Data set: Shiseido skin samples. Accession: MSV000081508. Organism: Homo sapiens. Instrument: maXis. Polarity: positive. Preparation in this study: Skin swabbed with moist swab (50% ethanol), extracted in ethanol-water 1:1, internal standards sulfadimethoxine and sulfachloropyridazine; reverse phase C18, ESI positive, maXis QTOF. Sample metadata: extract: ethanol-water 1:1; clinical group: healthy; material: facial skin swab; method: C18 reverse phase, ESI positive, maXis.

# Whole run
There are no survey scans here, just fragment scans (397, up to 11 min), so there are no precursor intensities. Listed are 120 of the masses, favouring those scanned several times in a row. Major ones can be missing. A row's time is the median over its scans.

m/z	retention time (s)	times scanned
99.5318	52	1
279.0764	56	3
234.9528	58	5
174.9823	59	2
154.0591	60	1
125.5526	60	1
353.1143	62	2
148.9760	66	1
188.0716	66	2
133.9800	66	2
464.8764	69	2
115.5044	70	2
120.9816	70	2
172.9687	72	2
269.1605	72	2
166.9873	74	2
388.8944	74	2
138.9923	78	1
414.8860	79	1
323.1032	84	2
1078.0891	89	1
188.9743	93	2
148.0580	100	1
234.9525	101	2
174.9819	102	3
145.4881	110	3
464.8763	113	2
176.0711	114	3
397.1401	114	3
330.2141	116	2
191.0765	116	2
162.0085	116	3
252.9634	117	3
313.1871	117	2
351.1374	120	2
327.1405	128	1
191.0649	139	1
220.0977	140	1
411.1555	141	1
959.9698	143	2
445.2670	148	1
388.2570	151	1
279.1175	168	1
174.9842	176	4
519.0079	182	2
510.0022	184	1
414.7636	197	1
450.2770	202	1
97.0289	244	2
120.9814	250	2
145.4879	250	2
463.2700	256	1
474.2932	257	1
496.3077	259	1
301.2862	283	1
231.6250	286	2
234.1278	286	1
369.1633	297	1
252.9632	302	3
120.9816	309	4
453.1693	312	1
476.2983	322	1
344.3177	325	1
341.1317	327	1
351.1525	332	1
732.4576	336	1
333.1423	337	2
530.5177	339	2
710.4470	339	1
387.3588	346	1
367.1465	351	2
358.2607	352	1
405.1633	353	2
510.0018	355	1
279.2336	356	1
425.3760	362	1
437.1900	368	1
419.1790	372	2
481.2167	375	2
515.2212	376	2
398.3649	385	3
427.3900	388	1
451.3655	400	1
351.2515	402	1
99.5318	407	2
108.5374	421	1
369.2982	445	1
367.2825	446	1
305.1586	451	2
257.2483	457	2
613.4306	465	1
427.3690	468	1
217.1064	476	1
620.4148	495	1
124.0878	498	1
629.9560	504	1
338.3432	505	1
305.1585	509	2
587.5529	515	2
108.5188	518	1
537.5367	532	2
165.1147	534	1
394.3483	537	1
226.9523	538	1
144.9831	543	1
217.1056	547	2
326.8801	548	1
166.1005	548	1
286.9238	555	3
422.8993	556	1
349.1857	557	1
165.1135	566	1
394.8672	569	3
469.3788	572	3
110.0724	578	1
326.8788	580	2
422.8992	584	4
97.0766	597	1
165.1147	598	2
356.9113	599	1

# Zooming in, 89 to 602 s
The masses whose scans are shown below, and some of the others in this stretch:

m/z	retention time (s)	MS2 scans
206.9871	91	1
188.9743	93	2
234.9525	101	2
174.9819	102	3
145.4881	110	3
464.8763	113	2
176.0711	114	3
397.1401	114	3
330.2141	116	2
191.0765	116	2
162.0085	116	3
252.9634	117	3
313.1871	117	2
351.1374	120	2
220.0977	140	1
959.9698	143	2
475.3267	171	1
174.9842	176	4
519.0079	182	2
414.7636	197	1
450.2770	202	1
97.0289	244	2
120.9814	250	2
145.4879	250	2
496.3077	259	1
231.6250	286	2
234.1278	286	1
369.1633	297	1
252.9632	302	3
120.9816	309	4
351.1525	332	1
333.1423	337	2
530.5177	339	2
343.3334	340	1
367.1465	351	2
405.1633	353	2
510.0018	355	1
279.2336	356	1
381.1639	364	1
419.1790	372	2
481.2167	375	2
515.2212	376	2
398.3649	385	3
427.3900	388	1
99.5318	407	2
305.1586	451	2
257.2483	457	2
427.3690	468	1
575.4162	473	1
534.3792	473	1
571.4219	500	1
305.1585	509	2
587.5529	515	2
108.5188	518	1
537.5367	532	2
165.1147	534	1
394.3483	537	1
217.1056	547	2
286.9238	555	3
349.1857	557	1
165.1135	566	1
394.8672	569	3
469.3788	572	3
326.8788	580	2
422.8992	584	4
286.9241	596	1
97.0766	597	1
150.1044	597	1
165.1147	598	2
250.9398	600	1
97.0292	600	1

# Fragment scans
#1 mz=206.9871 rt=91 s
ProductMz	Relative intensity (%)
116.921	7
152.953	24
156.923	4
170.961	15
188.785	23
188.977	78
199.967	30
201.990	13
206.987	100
Likely inorganic or metal-containing ion. This scan alone may not settle the call.

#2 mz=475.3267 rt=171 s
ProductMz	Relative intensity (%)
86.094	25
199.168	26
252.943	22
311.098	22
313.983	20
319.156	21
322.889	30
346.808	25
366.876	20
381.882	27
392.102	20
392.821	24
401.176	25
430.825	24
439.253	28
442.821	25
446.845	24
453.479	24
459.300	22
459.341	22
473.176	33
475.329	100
Best ion formula, uncertain: C24H44N4NaO4+. Another ion of the same compound would help confirm this. Some main peaks are unassigned, so the spectrum may be mixed.

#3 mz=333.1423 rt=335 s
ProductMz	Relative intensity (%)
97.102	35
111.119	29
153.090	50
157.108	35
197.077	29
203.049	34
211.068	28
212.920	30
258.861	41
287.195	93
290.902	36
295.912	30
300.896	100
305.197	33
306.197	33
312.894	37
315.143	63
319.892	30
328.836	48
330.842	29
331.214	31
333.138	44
Neutral losses: C6H8O6 to 157.108. No formula scored well. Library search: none.

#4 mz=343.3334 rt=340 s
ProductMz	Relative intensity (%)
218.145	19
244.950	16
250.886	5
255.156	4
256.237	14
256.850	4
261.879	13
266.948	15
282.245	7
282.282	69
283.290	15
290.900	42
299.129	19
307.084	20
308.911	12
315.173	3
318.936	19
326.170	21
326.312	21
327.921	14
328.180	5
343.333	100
Best ion formula, uncertain: C20H43N2O2+. This scan alone may not settle the call.

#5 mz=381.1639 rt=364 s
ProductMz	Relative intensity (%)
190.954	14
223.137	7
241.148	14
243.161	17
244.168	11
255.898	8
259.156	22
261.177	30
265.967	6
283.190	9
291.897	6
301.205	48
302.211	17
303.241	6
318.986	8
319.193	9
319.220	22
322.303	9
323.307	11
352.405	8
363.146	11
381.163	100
Neutral losses: SO3 to 301.205, H3PO4 to 283.190. No formula scored well. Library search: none.

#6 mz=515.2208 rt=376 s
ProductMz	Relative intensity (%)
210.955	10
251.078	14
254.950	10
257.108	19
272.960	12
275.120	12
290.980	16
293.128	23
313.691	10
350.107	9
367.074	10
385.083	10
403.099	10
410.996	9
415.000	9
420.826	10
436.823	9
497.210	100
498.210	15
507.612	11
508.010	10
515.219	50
Neutral losses: H2O to 497.210. Formula candidates: C18H35N4O13+ 0.19. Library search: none.

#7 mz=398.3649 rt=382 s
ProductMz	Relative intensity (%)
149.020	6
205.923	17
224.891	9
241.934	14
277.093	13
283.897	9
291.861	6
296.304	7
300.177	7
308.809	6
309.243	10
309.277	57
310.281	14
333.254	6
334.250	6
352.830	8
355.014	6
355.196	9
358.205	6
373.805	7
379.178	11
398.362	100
Best ion formula, uncertain: C24H48NO3+. This scan alone may not settle the call.

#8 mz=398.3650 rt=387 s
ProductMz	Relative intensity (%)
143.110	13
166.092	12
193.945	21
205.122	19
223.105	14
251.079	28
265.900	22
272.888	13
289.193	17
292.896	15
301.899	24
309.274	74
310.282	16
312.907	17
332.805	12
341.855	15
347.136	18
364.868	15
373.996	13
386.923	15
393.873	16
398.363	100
Best ion formula, uncertain: C24H48NO3+. This scan alone may not settle the call. Some main peaks are unassigned, so the spectrum may be mixed.

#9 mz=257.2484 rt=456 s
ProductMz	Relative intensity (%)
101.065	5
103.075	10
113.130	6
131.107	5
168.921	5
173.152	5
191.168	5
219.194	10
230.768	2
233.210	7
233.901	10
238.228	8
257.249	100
Best ion formula, uncertain: C16H33O2+.

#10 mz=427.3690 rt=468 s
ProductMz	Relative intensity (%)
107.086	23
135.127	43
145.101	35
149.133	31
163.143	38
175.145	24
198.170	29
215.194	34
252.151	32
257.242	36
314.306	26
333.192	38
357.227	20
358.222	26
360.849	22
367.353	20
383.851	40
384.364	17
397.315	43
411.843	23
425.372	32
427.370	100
Neutral losses: HNCO to 384.364. No formula scored well. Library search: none.

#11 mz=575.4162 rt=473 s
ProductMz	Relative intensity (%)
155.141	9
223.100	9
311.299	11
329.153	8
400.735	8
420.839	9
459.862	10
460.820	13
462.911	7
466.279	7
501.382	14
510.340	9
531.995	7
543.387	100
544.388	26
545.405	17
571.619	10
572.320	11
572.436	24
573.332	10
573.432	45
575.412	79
Neutral losses: CH2O to 545.405, CH4O to 543.387. No formula scored well. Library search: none.

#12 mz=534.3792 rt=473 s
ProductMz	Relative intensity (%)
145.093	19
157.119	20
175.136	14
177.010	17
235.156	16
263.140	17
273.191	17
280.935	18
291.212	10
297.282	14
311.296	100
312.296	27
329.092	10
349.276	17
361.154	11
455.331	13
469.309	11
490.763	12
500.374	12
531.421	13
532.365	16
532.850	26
Best ion formula, uncertain: C31H52NO6+.

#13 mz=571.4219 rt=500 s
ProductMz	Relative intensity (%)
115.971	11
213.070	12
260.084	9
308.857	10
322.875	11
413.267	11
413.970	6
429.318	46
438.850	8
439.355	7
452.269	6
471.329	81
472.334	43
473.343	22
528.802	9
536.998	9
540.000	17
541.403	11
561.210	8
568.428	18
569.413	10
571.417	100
Best ion formula, uncertain: C30H60NaO8+. Another ion of the same compound would help confirm this.
Fragment ions:
- 471.329 C24H48NaO7+
- 541.403 C29H58NaO7+ (CH2O lost)
- 571.417 C30H60NaO8+ precursor

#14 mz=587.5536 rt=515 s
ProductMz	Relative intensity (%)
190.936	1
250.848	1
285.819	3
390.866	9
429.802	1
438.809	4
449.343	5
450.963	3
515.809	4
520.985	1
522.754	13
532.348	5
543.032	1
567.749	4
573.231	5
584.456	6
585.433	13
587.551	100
Ion formula C36H72N2NaO2+; adduct and structure open. Another ion of the same compound would help confirm this.

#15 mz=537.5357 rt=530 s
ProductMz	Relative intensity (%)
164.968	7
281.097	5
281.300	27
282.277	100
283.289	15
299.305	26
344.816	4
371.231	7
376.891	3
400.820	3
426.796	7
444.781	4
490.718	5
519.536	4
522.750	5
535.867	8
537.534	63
[M+H]+ of C34H68N2O2; a weak lead is N-[2-(hexadecanoylamino)ethyl]hexadecanamide, CCCCCCCCCCCCCCCC(=O)NCCNC(=O)CCCCCCCCCCCCCCC or something close to it. Likely class: Fatty Acyls. This scan alone may not settle the call.
Fragment ions:
- 282.277 C18H36NO+
- 299.305 C18H39N2O+
- 537.534 C34H69N2O2+ precursor

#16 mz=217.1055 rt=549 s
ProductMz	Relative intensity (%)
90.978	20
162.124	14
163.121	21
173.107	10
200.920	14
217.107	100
Likely inorganic or metal-containing ion. This scan alone may not settle the call.

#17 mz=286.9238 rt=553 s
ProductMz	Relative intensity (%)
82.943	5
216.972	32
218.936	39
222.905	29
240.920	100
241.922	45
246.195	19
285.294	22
Likely inorganic or metal-containing ion.

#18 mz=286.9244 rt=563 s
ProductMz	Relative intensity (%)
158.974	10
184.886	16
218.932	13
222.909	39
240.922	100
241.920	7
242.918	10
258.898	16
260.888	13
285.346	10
Likely inorganic or metal-containing ion. This scan alone may not settle the call.

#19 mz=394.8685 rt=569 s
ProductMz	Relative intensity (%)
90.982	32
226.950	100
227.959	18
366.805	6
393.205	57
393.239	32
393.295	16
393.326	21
Probably not a sample metabolite as such: salt cluster ion, C3H7O8Cl2Na5K+. This scan alone may not settle the call.

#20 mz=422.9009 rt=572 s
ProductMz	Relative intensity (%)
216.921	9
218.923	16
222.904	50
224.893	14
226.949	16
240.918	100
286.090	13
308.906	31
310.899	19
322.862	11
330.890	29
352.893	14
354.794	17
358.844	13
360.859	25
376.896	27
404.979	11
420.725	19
Likely inorganic or metal-containing ion. This scan alone may not settle the call.

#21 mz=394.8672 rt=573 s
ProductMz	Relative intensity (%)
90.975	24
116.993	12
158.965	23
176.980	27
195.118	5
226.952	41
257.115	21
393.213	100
Likely inorganic or metal-containing ion.

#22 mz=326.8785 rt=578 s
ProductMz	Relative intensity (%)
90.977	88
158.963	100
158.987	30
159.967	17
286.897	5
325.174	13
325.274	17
Likely inorganic or metal-containing ion.

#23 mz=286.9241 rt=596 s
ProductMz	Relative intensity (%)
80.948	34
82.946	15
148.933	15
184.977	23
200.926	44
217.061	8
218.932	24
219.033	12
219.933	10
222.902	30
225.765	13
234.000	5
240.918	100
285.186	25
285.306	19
Likely inorganic or metal-containing ion. This scan alone may not settle the call.

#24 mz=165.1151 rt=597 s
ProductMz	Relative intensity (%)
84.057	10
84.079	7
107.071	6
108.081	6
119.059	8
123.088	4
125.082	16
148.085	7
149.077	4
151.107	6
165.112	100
Best ion formula, uncertain: C8H13N4+. This scan alone may not settle the call.
Fragment ions:
- 84.057 C3H6N3+ (C5H7N lost)
- 108.081 C7H10N+ (CH3N3 lost)
- 119.059 C7H7N2+ (CH6N2 lost)
- 125.082 C5H9N4+ (C3H4 lost)

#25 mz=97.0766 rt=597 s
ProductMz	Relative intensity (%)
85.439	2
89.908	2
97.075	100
Best ion formula, uncertain: C5H9N2+. Possibly formed in the source.

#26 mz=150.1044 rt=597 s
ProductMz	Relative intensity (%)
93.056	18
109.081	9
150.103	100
Best ion formula, uncertain: C8H12N3+. This scan alone may not settle the call.

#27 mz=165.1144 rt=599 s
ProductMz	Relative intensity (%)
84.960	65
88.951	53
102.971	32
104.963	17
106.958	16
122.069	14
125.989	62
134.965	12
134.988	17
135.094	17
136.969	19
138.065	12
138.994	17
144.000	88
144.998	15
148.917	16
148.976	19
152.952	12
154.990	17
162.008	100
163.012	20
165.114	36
Best ion formula, uncertain: C8H13N4+. This scan alone may not settle the call. Some main peaks are unassigned, so the spectrum may be mixed.

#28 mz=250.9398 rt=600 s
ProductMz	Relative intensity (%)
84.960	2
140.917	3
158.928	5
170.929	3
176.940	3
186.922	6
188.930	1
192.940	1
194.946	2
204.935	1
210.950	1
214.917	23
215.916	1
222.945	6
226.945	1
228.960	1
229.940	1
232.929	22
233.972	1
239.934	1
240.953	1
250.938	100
Likely inorganic or metal-containing ion.

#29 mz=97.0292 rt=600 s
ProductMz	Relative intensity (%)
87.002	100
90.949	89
Best ion formula, uncertain: C5H5O2+. This scan alone may not settle the call.

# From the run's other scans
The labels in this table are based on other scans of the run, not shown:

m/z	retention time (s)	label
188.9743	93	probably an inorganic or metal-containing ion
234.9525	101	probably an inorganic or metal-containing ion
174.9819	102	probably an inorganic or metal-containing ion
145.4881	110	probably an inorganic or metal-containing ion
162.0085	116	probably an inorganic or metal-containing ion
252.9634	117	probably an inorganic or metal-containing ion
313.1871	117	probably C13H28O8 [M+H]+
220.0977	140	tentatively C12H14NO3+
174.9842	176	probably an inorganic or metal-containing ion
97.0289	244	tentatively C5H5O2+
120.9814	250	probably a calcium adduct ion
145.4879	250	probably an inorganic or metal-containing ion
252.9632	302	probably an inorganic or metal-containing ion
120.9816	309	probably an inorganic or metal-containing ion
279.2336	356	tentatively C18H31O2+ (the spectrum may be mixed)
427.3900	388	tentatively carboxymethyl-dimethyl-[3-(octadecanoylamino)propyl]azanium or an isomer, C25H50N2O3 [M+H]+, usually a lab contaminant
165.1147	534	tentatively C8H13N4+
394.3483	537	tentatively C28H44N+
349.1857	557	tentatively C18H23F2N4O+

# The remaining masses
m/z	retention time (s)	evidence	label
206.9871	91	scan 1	probably an inorganic or metal-containing ion
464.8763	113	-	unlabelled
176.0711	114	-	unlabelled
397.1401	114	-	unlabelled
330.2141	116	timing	probably [M+NH4]+ of the molecule that gives 313.1871 (C13H28O8)
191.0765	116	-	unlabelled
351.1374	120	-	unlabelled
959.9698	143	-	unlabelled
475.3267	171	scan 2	tentatively C24H44N4NaO4+ (the spectrum may be mixed)
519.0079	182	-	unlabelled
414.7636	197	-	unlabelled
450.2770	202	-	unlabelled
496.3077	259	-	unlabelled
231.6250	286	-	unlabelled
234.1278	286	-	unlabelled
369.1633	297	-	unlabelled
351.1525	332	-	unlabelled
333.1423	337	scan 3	unlabelled
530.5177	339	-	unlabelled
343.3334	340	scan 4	tentatively C20H43N2O2+
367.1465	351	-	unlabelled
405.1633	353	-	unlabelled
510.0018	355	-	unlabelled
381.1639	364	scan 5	unlabelled
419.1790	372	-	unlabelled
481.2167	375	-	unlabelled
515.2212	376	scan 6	unlabelled
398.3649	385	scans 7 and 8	tentatively C24H48NO3+
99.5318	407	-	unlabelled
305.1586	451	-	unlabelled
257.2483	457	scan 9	tentatively C16H33O2+
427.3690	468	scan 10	unlabelled
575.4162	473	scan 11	unlabelled
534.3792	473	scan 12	tentatively C31H52NO6+
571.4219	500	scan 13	tentatively C30H60NaO8+
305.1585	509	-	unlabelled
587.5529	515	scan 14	probably C36H72N2NaO2+
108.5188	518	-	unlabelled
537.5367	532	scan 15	tentatively N-[2-(hexadecanoylamino)ethyl]hexadecanamide or an isomer, C34H68N2O2 [M+H]+, usually a lab contaminant
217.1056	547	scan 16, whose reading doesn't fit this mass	unlabelled
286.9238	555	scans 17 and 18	probably an inorganic or metal-containing ion
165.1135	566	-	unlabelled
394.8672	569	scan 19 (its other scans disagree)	probably a salt cluster ion
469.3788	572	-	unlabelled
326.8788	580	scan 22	probably an inorganic or metal-containing ion
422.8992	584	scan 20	probably an inorganic or metal-containing ion
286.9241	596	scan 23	probably an inorganic or metal-containing ion
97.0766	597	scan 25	tentatively C5H9N2+
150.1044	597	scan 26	tentatively C8H12N3+
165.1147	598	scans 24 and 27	tentatively C8H13N4+
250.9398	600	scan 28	probably an inorganic or metal-containing ion
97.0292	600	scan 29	tentatively C5H5O2+

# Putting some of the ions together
- At 117 s, 2 masses probably come from one molecule, C13H28O8: 313.1871 [M+H]+ and 330.2141 [M+NH4]+.